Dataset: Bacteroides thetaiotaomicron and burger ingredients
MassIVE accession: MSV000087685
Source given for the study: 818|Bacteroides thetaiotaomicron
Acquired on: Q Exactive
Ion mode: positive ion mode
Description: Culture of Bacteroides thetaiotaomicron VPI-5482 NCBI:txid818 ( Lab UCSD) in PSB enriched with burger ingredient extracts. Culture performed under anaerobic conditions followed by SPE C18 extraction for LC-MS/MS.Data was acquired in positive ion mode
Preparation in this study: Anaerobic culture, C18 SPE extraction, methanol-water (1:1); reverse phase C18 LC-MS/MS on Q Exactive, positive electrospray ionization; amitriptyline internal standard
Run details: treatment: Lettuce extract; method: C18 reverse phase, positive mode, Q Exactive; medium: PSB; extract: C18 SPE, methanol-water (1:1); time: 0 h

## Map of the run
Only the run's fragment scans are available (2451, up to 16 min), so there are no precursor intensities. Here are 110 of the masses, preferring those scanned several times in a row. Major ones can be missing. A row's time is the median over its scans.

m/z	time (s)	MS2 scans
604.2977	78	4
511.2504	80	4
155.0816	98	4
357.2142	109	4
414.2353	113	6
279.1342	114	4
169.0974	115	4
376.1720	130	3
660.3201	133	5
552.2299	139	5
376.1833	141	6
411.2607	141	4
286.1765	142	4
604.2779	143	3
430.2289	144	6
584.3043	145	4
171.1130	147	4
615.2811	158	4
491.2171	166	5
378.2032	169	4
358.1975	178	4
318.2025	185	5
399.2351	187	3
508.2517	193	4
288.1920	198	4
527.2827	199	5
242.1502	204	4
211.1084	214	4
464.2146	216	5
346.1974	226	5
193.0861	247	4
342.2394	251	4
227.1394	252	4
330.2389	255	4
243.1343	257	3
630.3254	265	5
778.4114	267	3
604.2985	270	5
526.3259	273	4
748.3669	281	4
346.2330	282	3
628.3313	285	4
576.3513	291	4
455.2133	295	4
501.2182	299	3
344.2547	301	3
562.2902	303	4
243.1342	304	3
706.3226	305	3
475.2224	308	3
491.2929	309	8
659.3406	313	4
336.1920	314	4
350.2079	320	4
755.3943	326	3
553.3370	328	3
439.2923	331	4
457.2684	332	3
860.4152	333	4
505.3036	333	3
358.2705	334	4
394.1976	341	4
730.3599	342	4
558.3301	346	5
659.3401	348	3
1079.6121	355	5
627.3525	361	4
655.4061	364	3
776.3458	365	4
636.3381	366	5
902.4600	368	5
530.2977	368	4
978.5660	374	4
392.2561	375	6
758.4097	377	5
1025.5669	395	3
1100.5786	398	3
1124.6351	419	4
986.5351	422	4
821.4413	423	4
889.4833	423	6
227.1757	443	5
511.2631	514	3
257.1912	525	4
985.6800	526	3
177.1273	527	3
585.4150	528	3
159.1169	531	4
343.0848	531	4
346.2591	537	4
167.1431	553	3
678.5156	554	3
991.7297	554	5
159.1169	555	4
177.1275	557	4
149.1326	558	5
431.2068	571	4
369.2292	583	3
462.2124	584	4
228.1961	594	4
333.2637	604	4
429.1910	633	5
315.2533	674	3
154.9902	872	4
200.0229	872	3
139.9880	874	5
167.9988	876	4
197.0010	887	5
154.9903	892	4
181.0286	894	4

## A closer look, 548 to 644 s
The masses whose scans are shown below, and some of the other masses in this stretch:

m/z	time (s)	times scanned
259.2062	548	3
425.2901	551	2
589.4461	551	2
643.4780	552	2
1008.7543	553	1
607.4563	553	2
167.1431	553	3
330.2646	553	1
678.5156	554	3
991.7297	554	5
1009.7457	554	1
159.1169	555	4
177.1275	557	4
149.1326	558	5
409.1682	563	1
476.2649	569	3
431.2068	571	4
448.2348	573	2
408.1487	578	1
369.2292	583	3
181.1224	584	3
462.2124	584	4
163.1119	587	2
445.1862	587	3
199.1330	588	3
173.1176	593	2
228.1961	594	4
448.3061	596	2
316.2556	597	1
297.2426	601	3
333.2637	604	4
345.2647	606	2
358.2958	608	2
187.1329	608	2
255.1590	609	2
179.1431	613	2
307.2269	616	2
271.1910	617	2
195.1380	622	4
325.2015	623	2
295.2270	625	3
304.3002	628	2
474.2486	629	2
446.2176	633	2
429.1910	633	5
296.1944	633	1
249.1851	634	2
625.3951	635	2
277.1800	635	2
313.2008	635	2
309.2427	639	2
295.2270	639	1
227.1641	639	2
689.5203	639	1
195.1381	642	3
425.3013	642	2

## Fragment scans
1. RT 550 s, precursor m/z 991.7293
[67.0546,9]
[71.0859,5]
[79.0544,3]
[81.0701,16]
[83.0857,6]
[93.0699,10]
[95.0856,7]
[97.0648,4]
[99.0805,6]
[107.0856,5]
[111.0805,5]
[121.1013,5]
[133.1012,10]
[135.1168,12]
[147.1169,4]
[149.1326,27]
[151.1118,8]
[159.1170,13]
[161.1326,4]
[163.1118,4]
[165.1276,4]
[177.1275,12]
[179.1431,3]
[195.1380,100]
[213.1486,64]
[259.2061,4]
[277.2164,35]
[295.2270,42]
Small ions: 159.1170 C12H15+, 151.1118 C10H15O+, 149.1326 C11H17+, 135.1168 C10H15+, 133.1012 C10H13+, 111.0805 C7H11O+, 107.0856 C8H11+, 99.0805 C6H11O+, 95.0856 C7H11+, 93.0699 C7H9+, 83.0857 C6H11+, 81.0701 C6H9+, 67.0546 C5H7+. No formula scored well. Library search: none.

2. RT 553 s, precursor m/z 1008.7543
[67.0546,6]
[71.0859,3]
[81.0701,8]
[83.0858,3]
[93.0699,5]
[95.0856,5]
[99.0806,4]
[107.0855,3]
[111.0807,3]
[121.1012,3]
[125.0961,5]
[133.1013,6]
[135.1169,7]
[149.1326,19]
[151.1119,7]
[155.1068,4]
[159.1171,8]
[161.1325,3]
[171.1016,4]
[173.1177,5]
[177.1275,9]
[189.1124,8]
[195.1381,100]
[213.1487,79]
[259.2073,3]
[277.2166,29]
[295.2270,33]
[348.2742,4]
Small ions: 159.1171 C12H15+, 151.1119 C10H15O+, 149.1326 C11H17+, 135.1169 C10H15+, 133.1013 C10H13+, 125.0961 C8H13O+, 93.0699 C7H9+, 81.0701 C6H9+, 67.0546 C5H7+. No formula scored well. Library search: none.

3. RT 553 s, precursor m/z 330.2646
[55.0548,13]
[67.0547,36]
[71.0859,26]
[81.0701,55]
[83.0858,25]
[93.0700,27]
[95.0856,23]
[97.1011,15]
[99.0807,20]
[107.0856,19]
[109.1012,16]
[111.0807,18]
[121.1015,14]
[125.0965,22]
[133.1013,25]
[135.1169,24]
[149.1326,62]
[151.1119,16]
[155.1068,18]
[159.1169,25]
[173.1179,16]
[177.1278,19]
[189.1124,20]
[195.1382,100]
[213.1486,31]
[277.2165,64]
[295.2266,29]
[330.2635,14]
Ion C18H36NO4+, likely [M+NH4]+ of C18H32O4; structure open.
Assigned peaks:
m/z 330.2635 C18H36NO4+ precursor
m/z 295.2266 C18H31O3+ (H2O + NH3 lost)
m/z 277.2165 C18H29O2+ (2 H2O + NH3 lost)
m/z 213.1486 C12H21O3+
m/z 189.1124 C9H17O4+
m/z 177.1278 C12H17O+
m/z 173.1179 C9H17O3+
m/z 159.1169 C12H15+
m/z 155.1068 C9H15O2+
m/z 151.1119 C10H15O+
m/z 149.1326 C11H17+
m/z 135.1169 C10H15+
m/z 133.1013 C10H13+
m/z 125.0965 C8H13O+
m/z 121.1015 C9H13+
m/z 111.0807 C7H11O+
m/z 109.1012 C8H13+
m/z 107.0856 C8H11+
m/z 99.0807 C6H11O+
m/z 97.1011 C7H13+
m/z 95.0856 C7H11+
m/z 93.0700 C7H9+
m/z 83.0858 C6H11+
m/z 81.0701 C6H9+
m/z 71.0859 C5H11+
m/z 67.0547 C5H7+
m/z 55.0548 C4H7+

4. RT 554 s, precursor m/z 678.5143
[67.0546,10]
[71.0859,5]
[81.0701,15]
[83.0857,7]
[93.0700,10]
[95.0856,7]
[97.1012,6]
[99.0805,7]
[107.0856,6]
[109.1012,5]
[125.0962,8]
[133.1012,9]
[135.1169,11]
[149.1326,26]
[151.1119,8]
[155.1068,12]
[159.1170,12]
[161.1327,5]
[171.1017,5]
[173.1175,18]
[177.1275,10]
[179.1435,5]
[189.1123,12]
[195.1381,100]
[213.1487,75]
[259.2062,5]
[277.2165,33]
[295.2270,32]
Ion C36H72NO10+, likely [M+NH4]+ of C36H68O10; structure open.
Assigned peaks:
m/z 295.2270 C18H31O3+
m/z 277.2165 C18H29O2+
m/z 259.2062 C18H27O+
m/z 213.1487 C12H21O3+
m/z 195.1381 C12H19O2+
m/z 189.1123 C9H17O4+
m/z 179.1435 C12H19O+
m/z 177.1275 C12H17O+
m/z 173.1175 C9H17O3+
m/z 171.1017 C9H15O3+
m/z 161.1327 C12H17+
m/z 159.1170 C12H15+
m/z 155.1068 C9H15O2+
m/z 151.1119 C10H15O+
m/z 149.1326 C11H17+
m/z 135.1169 C10H15+
m/z 133.1012 C10H13+
m/z 125.0962 C8H13O+
m/z 109.1012 C8H13+
m/z 107.0856 C8H11+
m/z 99.0805 C6H11O+
m/z 97.1012 C7H13+
m/z 95.0856 C7H11+
m/z 93.0700 C7H9+
m/z 83.0857 C6H11+
m/z 81.0701 C6H9+
m/z 71.0859 C5H11+
m/z 67.0546 C5H7+

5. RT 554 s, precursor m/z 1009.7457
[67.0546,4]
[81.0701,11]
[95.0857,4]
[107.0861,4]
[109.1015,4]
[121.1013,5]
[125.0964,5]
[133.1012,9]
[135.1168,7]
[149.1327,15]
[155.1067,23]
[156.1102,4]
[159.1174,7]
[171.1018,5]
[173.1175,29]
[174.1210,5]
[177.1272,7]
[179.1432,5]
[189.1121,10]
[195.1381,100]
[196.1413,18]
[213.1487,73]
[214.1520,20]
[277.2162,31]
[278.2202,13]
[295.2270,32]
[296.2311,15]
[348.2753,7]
Small ions: 173.1175 C9H17O3+, 159.1174 C12H15+, 155.1067 C9H15O2+, 149.1327 C11H17+, 135.1168 C10H15+, 133.1012 C10H13+, 81.0701 C6H9+. No formula scored well. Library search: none.

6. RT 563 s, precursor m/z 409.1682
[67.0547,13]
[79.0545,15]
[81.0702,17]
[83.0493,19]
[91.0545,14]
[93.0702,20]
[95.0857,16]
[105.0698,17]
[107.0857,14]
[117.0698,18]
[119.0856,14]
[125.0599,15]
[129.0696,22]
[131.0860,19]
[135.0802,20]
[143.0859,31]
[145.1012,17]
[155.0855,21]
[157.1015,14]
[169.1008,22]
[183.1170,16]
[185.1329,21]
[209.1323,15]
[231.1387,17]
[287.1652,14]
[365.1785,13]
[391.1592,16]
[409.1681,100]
Losses from the precursor: CO2 to 365.1785. Ranked ion formulas (unconfirmed): C21H29O6S+, score 0.83; C24H26ClN2O2+, score 0.15. If right, neutral C21H28O6S, [M+H]+. Assuming C21H29O6S+: fragment formulas: 391.1592 C21H27O5S+, 365.1785 C20H29O4S+, 287.1652 C18H23O3+, 231.1387 C15H19O2+, 209.1323 C16H17+, 185.1329 C14H17+, 183.1170 C14H15+, 169.1008 C13H13+, 157.1015 C12H13+, 155.0855 C12H11+, 145.1012 C11H13+, 143.0859 C11H11+, 135.0802 C9H11O+, 131.0860 C10H11+, 129.0696 C10H9+, 125.0599 C7H9O2+, 119.0856 C9H11+, 117.0698 C9H9+, 107.0857 C8H11+, 105.0698 C8H9+, 95.0857 C7H11+, 93.0702 C7H9+, 91.0545 C7H7+, 83.0493 C5H7O+, 81.0702 C6H9+, 79.0545 C6H7+, 67.0547 C5H7+. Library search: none.

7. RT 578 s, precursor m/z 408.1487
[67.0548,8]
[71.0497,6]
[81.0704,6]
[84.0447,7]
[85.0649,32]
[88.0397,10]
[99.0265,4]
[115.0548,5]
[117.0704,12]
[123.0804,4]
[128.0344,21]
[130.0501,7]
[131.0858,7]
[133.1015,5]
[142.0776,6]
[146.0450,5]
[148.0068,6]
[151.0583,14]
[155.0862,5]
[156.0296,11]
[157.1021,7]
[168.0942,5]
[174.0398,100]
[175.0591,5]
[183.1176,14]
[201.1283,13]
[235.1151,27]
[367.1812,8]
Small ions: 156.0296 C6H6NO4+, 155.0862 C12H11+, 133.1015 C10H13+, 131.0858 C10H11+, 130.0501 C5H8NO3+, 128.0344 C5H6NO3+, 117.0704 C9H9+, 88.0397 C3H6NO2+, 85.0649 C5H9O+, 84.0447 C4H6NO+, 81.0704 C6H9+, 71.0497 C4H7O+, 67.0548 C5H7+. Ranked ion formulas (unconfirmed): C20H26NO6S+, score 0.27. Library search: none.

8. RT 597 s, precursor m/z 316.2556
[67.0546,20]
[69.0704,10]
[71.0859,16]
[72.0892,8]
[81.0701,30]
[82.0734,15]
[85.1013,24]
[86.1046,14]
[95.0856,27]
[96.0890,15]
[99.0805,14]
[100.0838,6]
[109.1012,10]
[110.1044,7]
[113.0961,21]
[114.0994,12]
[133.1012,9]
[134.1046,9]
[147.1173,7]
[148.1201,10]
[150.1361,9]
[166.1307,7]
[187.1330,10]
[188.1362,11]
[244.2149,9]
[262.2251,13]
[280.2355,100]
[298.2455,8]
Ion formula probably C18H35O4+. What was isolated is the M+1 isotope of that ion.

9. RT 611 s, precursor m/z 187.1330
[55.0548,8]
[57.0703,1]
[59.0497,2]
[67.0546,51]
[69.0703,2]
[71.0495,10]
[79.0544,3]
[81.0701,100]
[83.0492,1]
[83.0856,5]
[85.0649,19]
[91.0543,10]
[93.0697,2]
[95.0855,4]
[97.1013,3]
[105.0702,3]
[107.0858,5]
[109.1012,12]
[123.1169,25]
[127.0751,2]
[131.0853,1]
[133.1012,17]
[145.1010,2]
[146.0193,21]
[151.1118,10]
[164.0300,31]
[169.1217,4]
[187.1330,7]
Ion C10H19O3+, likely [M+H]+ of C10H18O3; structure open.
Structure candidates for C10H18O3 [M+H]+, most likely first:
9-oxo capric acid, CC(=O)CCCCCCCC(=O)O: 0.14
10-oxocapric acid, O=CCCCCCCCCC(=O)O: 0.03
Cyclobutyrol, CCC(C(=O)O)C1(O)CCCCC1: 0.03
not listed: 0.80
Assigned peaks:
m/z 187.1330 C10H19O3+ precursor
m/z 151.1118 C10H15O+ (2 H2O lost)
m/z 133.1012 C10H13+ (3 H2O lost)
m/z 123.1169 C9H15+ (CH2O2 + H2O lost)
m/z 109.1012 C8H13+ (C2H6O3 lost)
m/z 107.0858 C8H11+
m/z 91.0543 C7H7+
m/z 85.0649 C5H9O+
m/z 83.0856 C6H11+
m/z 81.0701 C6H9+
m/z 71.0495 C4H7O+
m/z 67.0546 C5H7+
m/z 55.0548 C4H7+

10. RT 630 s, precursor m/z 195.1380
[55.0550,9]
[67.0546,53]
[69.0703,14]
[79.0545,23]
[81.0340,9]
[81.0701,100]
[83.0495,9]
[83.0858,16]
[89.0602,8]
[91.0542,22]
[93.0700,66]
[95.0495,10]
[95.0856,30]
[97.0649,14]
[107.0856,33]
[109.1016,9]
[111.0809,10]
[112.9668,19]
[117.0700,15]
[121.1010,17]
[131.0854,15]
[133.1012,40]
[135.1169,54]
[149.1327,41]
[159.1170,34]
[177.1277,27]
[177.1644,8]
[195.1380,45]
Ion formula C12H19O2+; adduct and structure open.
Assigned peaks:
m/z 195.1380 C12H19O2+ precursor
m/z 177.1277 C12H17O+ (H2O lost)
m/z 159.1170 C12H15+ (2 H2O lost)
m/z 149.1327 C11H17+ (CH2O2 lost)
m/z 135.1169 C10H15+ (C2H4O2 lost)
m/z 133.1012 C10H13+ (C2H6O2 lost)
m/z 131.0854 C10H11+
m/z 121.1010 C9H13+ (C3H6O2 lost)
m/z 117.0700 C9H9+
m/z 111.0809 C7H11O+ (C5H8O lost)
m/z 109.1016 C8H13+ (C4H6O2 lost)
m/z 107.0856 C8H11+ (C4H8O2 lost)
m/z 97.0649 C6H9O+ (C6H10O lost)
m/z 95.0856 C7H11+
m/z 95.0495 C6H7O+
m/z 93.0700 C7H9+
m/z 91.0542 C7H7+
m/z 83.0858 C6H11+
m/z 83.0495 C5H7O+
m/z 81.0701 C6H9+
m/z 81.0340 C5H5O+
m/z 79.0545 C6H7+
m/z 69.0703 C5H9+
m/z 67.0546 C5H7+
m/z 55.0550 C4H7+

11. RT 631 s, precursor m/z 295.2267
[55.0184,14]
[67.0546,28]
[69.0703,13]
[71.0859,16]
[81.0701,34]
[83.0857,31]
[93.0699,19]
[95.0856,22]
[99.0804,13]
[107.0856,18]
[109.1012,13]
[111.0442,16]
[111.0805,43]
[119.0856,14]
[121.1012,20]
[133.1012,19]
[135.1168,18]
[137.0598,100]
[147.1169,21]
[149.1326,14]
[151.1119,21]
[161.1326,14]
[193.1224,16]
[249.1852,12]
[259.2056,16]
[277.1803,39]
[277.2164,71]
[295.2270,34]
Ion formula C18H31O3+; adduct and structure open.
Assigned peaks:
m/z 295.2270 C18H31O3+ precursor
m/z 277.2164 C18H29O2+ (H2O lost)
m/z 259.2056 C18H27O+ (2 H2O lost)
m/z 249.1852 C16H25O2+ (C2H6O lost)
m/z 193.1224 C12H17O2+
m/z 161.1326 C12H17+
m/z 151.1119 C10H15O+
m/z 149.1326 C11H17+
m/z 147.1169 C11H15+
m/z 137.0598 C8H9O2+
m/z 135.1168 C10H15+
m/z 133.1012 C10H13+
m/z 121.1012 C9H13+
m/z 119.0856 C9H11+
m/z 111.0805 C7H11O+
m/z 111.0442 C6H7O2+
m/z 109.1012 C8H13+
m/z 107.0856 C8H11+
m/z 99.0804 C6H11O+
m/z 95.0856 C7H11+
m/z 93.0699 C7H9+
m/z 83.0857 C6H11+
m/z 81.0701 C6H9+
m/z 71.0859 C5H11+
m/z 69.0703 C5H9+
m/z 67.0546 C5H7+
m/z 55.0184 C3H3O+

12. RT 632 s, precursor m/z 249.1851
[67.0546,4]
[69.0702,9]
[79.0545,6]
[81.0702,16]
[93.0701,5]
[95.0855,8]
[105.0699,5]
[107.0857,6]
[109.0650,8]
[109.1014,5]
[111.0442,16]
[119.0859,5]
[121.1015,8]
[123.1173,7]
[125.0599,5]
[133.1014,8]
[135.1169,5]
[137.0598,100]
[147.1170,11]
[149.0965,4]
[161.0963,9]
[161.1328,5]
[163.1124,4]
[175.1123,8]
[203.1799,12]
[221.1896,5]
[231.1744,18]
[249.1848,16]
Ion formula C16H25O2+; adduct and structure open.
Assigned peaks:
m/z 249.1848 C16H25O2+ precursor
m/z 231.1744 C16H23O+ (H2O lost)
m/z 221.1896 C15H25O+ (CO lost)
m/z 203.1799 C15H23+ (CH2O2 lost)
m/z 175.1123 C12H15O+ (C4H10O lost)
m/z 161.1328 C12H17+ (C4H8O2 lost)
m/z 161.0963 C11H13O+ (C5H12O lost)
m/z 147.1170 C11H15+
m/z 137.0598 C8H9O2+
m/z 135.1169 C10H15+
m/z 133.1014 C10H13+
m/z 125.0599 C7H9O2+
m/z 123.1173 C9H15+
m/z 121.1015 C9H13+
m/z 119.0859 C9H11+
m/z 111.0442 C6H7O2+
m/z 109.1014 C8H13+
m/z 109.0650 C7H9O+
m/z 107.0857 C8H11+
m/z 105.0699 C8H9+
m/z 95.0855 C7H11+
m/z 93.0701 C7H9+
m/z 81.0702 C6H9+
m/z 79.0545 C6H7+
m/z 69.0702 C5H9+
m/z 67.0546 C5H7+

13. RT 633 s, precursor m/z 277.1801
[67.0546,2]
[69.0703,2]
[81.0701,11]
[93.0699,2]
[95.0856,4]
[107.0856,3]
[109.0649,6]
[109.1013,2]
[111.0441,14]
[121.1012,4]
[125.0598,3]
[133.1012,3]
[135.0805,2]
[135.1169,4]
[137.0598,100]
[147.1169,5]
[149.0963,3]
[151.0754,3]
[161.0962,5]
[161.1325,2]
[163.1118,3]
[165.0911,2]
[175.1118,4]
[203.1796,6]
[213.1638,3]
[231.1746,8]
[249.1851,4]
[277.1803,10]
Ion formula C17H25O3+; adduct and structure open.
Assigned peaks:
m/z 277.1803 C17H25O3+ precursor
m/z 249.1851 C16H25O2+ (CO lost)
m/z 231.1746 C16H23O+ (CH2O2 lost)
m/z 203.1796 C15H23+ (C2H2O3 lost)
m/z 175.1118 C12H15O+
m/z 161.0962 C11H13O+
m/z 147.1169 C11H15+
m/z 137.0598 C8H9O2+
m/z 135.1169 C10H15+
m/z 111.0441 C6H7O2+
m/z 109.0649 C7H9O+
m/z 95.0856 C7H11+
m/z 81.0701 C6H9+

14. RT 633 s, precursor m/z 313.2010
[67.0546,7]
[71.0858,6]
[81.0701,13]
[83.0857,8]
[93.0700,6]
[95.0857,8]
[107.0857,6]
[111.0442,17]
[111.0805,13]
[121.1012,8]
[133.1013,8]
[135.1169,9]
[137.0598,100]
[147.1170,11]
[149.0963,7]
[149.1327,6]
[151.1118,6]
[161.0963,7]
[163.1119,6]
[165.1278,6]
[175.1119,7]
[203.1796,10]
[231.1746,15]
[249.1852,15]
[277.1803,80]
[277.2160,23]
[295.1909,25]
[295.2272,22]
Ion formula probably C17H29O5+.
Assigned peaks:
m/z 295.1909 C17H27O4+ (H2O lost)
m/z 277.1803 C17H25O3+ (2 H2O lost)
m/z 249.1852 C16H25O2+ (CH2O2 + H2O lost)
m/z 231.1746 C16H23O+
m/z 203.1796 C15H23+
m/z 165.1278 C11H17O+
m/z 163.1119 C11H15O+
m/z 161.0963 C11H13O+
m/z 151.1118 C10H15O+
m/z 149.1327 C11H17+
m/z 149.0963 C10H13O+
m/z 147.1170 C11H15+
m/z 137.0598 C8H9O2+
m/z 135.1169 C10H15+
m/z 133.1013 C10H13+
m/z 121.1012 C9H13+
m/z 111.0805 C7H11O+
m/z 111.0442 C6H7O2+
m/z 107.0857 C8H11+
m/z 95.0857 C7H11+
m/z 93.0700 C7H9+
m/z 83.0857 C6H11+
m/z 81.0701 C6H9+
m/z 71.0858 C5H11+
m/z 67.0546 C5H7+

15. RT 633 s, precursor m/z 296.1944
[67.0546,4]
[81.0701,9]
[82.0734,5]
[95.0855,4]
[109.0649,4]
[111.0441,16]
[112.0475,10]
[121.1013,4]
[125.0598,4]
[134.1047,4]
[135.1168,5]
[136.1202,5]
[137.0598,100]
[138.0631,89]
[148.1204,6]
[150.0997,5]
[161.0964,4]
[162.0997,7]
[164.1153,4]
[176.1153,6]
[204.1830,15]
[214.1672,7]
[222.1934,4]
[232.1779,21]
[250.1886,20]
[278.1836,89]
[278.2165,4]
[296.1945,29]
Losses from the precursor: H2O to 278.1836, CH2O2 to 250.1886, CH2O2 + H2O to 232.1779. Small ions: 81.0701 C6H9+. No formula scored well. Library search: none.

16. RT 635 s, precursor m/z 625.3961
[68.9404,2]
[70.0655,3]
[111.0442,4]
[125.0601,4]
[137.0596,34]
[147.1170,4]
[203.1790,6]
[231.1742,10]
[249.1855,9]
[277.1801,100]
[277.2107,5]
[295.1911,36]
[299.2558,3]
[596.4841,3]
Ion formula C34H57O10+; adduct and structure open.
Assigned peaks:
m/z 295.1911 C17H27O4+
m/z 277.1801 C17H25O3+
m/z 249.1855 C16H25O2+
m/z 231.1742 C16H23O+
m/z 203.1790 C15H23+
m/z 137.0596 C8H9O2+

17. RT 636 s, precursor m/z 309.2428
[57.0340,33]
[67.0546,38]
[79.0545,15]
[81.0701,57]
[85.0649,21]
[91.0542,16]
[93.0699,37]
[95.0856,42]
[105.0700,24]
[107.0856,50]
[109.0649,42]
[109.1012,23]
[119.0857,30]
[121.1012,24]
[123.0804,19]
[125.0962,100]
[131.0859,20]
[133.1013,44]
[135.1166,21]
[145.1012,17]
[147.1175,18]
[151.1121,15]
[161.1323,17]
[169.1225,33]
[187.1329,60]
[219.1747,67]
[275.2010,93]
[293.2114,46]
Ion formula C19H33O3+; adduct and structure open.
Assigned peaks:
m/z 293.2114 C18H29O3+ (CH4 lost)
m/z 275.2010 C18H27O2+
m/z 219.1747 C15H23O+ (C4H10O2 lost)
m/z 187.1329 C10H19O3+
m/z 169.1225 C10H17O2+
m/z 161.1323 C12H17+
m/z 151.1121 C10H15O+
m/z 147.1175 C11H15+
m/z 145.1012 C11H13+
m/z 135.1166 C10H15+
m/z 133.1013 C10H13+
m/z 131.0859 C10H11+
m/z 125.0962 C8H13O+
m/z 123.0804 C8H11O+
m/z 121.1012 C9H13+
m/z 119.0857 C9H11+
m/z 109.1012 C8H13+
m/z 109.0649 C7H9O+
m/z 107.0856 C8H11+
m/z 105.0700 C8H9+
m/z 95.0856 C7H11+
m/z 93.0699 C7H9+
m/z 91.0542 C7H7+
m/z 85.0649 C5H9O+
m/z 81.0701 C6H9+
m/z 79.0545 C6H7+
m/z 67.0546 C5H7+
m/z 57.0340 C3H5O+

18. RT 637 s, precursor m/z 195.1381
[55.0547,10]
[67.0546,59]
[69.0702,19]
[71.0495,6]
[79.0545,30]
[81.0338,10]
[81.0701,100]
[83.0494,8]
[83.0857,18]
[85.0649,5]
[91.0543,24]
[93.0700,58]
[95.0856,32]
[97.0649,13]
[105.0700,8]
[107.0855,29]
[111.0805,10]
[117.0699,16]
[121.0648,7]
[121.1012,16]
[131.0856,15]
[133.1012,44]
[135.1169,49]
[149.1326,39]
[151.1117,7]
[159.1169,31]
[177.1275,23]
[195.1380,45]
Ion formula C12H19O2+; adduct and structure open.
Assigned peaks:
m/z 195.1380 C12H19O2+ precursor
m/z 177.1275 C12H17O+ (H2O lost)
m/z 159.1169 C12H15+ (2 H2O lost)
m/z 151.1117 C10H15O+ (C2H4O lost)
m/z 149.1326 C11H17+ (CH2O2 lost)
m/z 135.1169 C10H15+ (C2H4O2 lost)
m/z 133.1012 C10H13+ (C2H6O2 lost)
m/z 131.0856 C10H11+
m/z 121.1012 C9H13+ (C3H6O2 lost)
m/z 121.0648 C8H9O+ (C4H10O lost)
m/z 117.0699 C9H9+
m/z 111.0805 C7H11O+ (C5H8O lost)
m/z 107.0855 C8H11+ (C4H8O2 lost)
m/z 105.0700 C8H9+ (C4H10O2 lost)
m/z 97.0649 C6H9O+ (C6H10O lost)
m/z 95.0856 C7H11+
m/z 93.0700 C7H9+
m/z 91.0543 C7H7+
m/z 85.0649 C5H9O+
m/z 83.0857 C6H11+
m/z 83.0494 C5H7O+
m/z 81.0701 C6H9+
m/z 81.0338 C5H5O+
m/z 79.0545 C6H7+
m/z 71.0495 C4H7O+
m/z 69.0702 C5H9+
m/z 67.0546 C5H7+
m/z 55.0547 C4H7+

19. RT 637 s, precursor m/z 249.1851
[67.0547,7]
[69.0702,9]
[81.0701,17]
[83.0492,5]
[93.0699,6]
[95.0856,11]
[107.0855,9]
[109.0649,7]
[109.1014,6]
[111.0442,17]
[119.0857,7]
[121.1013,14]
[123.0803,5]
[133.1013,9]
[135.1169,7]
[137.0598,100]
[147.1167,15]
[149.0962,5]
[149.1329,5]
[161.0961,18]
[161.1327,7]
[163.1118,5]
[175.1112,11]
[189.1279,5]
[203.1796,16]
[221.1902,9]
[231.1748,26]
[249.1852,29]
Ion formula C16H25O2+; adduct and structure open.
Assigned peaks:
m/z 249.1852 C16H25O2+ precursor
m/z 231.1748 C16H23O+ (H2O lost)
m/z 221.1902 C15H25O+ (CO lost)
m/z 203.1796 C15H23+ (CH2O2 lost)
m/z 189.1279 C13H17O+ (C3H8O lost)
m/z 175.1112 C12H15O+ (C4H10O lost)
m/z 163.1118 C11H15O+ (C5H10O lost)
m/z 161.1327 C12H17+ (C4H8O2 lost)
m/z 161.0961 C11H13O+ (C5H12O lost)
m/z 149.1329 C11H17+
m/z 149.0962 C10H13O+
m/z 147.1167 C11H15+
m/z 137.0598 C8H9O2+
m/z 135.1169 C10H15+
m/z 133.1013 C10H13+
m/z 123.0803 C8H11O+
m/z 121.1013 C9H13+
m/z 119.0857 C9H11+
m/z 111.0442 C6H7O2+
m/z 109.1014 C8H13+
m/z 109.0649 C7H9O+
m/z 107.0855 C8H11+
m/z 95.0856 C7H11+
m/z 93.0699 C7H9+
m/z 83.0492 C5H7O+
m/z 81.0701 C6H9+
m/z 69.0702 C5H9+
m/z 67.0547 C5H7+

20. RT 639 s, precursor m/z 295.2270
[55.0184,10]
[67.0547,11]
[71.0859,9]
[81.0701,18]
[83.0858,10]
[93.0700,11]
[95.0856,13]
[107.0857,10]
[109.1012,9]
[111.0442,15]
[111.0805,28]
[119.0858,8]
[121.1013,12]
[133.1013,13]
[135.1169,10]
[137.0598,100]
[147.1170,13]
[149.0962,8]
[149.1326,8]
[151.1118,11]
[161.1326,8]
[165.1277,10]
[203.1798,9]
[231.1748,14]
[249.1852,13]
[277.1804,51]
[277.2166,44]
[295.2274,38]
Ion formula C18H31O3+; adduct and structure open.
Assigned peaks:
m/z 295.2274 C18H31O3+ precursor
m/z 277.2166 C18H29O2+ (H2O lost)
m/z 249.1852 C16H25O2+ (C2H6O lost)
m/z 231.1748 C16H23O+
m/z 203.1798 C15H23+ (C3H8O3 lost)
m/z 165.1277 C11H17O+
m/z 161.1326 C12H17+
m/z 151.1118 C10H15O+
m/z 149.1326 C11H17+
m/z 149.0962 C10H13O+
m/z 147.1170 C11H15+
m/z 137.0598 C8H9O2+
m/z 135.1169 C10H15+
m/z 133.1013 C10H13+
m/z 121.1013 C9H13+
m/z 119.0858 C9H11+
m/z 111.0805 C7H11O+
m/z 111.0442 C6H7O2+
m/z 109.1012 C8H13+
m/z 107.0857 C8H11+
m/z 95.0856 C7H11+
m/z 93.0700 C7H9+
m/z 83.0858 C6H11+
m/z 81.0701 C6H9+
m/z 71.0859 C5H11+
m/z 67.0547 C5H7+
m/z 55.0184 C3H3O+

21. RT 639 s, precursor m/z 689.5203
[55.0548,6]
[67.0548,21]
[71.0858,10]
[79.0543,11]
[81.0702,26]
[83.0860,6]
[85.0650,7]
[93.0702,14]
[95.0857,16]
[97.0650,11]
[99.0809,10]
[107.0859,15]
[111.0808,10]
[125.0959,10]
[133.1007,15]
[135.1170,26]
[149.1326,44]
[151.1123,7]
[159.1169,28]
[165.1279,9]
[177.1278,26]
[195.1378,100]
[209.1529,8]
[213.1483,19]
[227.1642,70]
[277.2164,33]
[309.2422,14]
Ion formula probably C38H73O10+. A better scan would help confirm this.
Assigned peaks:
m/z 309.2422 C19H33O3+
m/z 277.2164 C18H29O2+
m/z 227.1642 C13H23O3+
m/z 213.1483 C12H21O3+
m/z 209.1529 C13H21O2+
m/z 195.1378 C12H19O2+
m/z 177.1278 C12H17O+
m/z 165.1279 C11H17O+
m/z 159.1169 C12H15+
m/z 151.1123 C10H15O+
m/z 149.1326 C11H17+
m/z 135.1170 C10H15+
m/z 133.1007 C10H13+
m/z 125.0959 C8H13O+
m/z 111.0808 C7H11O+
m/z 107.0859 C8H11+
m/z 99.0809 C6H11O+
m/z 97.0650 C6H9O+
m/z 95.0857 C7H11+
m/z 93.0702 C7H9+
m/z 85.0650 C5H9O+
m/z 83.0860 C6H11+
m/z 81.0702 C6H9+
m/z 79.0543 C6H7+
m/z 71.0858 C5H11+
m/z 67.0548 C5H7+
m/z 55.0548 C4H7+

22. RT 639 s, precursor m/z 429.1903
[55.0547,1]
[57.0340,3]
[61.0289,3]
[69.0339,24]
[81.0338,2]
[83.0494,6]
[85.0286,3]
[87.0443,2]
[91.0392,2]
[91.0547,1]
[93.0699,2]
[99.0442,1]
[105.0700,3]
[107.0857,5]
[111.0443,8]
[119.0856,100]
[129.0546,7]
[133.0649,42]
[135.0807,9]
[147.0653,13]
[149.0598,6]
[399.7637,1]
Ion formula C24H29O7+; adduct and structure open.
Assigned peaks:
m/z 149.0598 C9H9O2+
m/z 147.0653 C6H11O4+
m/z 135.0807 C9H11O+
m/z 133.0649 C9H9O+
m/z 129.0546 C6H9O3+
m/z 119.0856 C9H11+
m/z 111.0443 C6H7O2+
m/z 107.0857 C8H11+
m/z 83.0494 C5H7O+
m/z 69.0339 C4H5O+

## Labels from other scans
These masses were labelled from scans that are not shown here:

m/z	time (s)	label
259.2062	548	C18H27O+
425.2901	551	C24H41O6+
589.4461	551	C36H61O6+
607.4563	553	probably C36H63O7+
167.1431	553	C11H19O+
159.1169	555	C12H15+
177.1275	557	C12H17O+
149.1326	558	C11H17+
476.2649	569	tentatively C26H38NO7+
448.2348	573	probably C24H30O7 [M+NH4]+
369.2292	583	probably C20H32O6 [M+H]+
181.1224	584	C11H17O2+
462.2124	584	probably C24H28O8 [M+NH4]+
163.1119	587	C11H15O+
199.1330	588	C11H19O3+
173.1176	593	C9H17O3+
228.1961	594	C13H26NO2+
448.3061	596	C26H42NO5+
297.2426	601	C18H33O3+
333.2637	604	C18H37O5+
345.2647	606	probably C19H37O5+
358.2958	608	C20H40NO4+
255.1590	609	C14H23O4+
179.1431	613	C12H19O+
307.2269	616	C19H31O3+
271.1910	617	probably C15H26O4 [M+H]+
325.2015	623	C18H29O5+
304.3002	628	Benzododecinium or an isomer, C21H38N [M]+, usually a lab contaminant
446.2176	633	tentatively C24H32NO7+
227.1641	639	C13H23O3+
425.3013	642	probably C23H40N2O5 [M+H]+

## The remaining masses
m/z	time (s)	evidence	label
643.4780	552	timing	probably [M+H-H2O]+ of the molecule that gives 678.5156 (C36H68O10)
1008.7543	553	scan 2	not assigned
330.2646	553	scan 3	probably C18H32O4 [M+NH4]+
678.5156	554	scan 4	probably C36H68O10 [M+NH4]+
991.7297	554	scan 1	not assigned
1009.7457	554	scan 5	not assigned
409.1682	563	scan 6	not assigned
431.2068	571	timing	probably [M+H]+ of the molecule that gives 448.2348 (C24H30O7)
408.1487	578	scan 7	not assigned
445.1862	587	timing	probably [M+H]+ of the molecule that gives 462.2124 (C24H28O8)
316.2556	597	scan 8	perhaps an isotope peak of C18H35O4+
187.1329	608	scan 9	probably C10H18O3 [M+H]+
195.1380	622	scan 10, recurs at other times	C12H19O2+ (perhaps background, or a peak's tail)
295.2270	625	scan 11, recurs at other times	C18H31O3+ (perhaps background, or a peak's tail)
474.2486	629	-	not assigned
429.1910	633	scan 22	C24H29O7+
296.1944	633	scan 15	not assigned
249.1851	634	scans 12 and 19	C16H25O2+
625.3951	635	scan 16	C34H57O10+
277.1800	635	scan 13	C17H25O3+
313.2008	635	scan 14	tentatively C17H29O5+
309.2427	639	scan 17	C19H33O3+
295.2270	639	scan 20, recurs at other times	C18H31O3+ (perhaps background, or a peak's tail)
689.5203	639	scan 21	tentatively C38H73O10+
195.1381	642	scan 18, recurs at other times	C12H19O2+ (perhaps background, or a peak's tail)

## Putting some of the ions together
- At 554 s, 2 masses probably come from one molecule, C36H68O10: 678.5156 [M+NH4]+ and 643.4780 [M+H-H2O]+.
- At 573 s, 2 masses probably come from one molecule, C24H30O7: 448.2348 [M+NH4]+ and 431.2068 [M+H]+.
- At 584 s, 2 masses probably come from one molecule, C24H28O8: 462.2124 [M+NH4]+ and 445.1862 [M+H]+.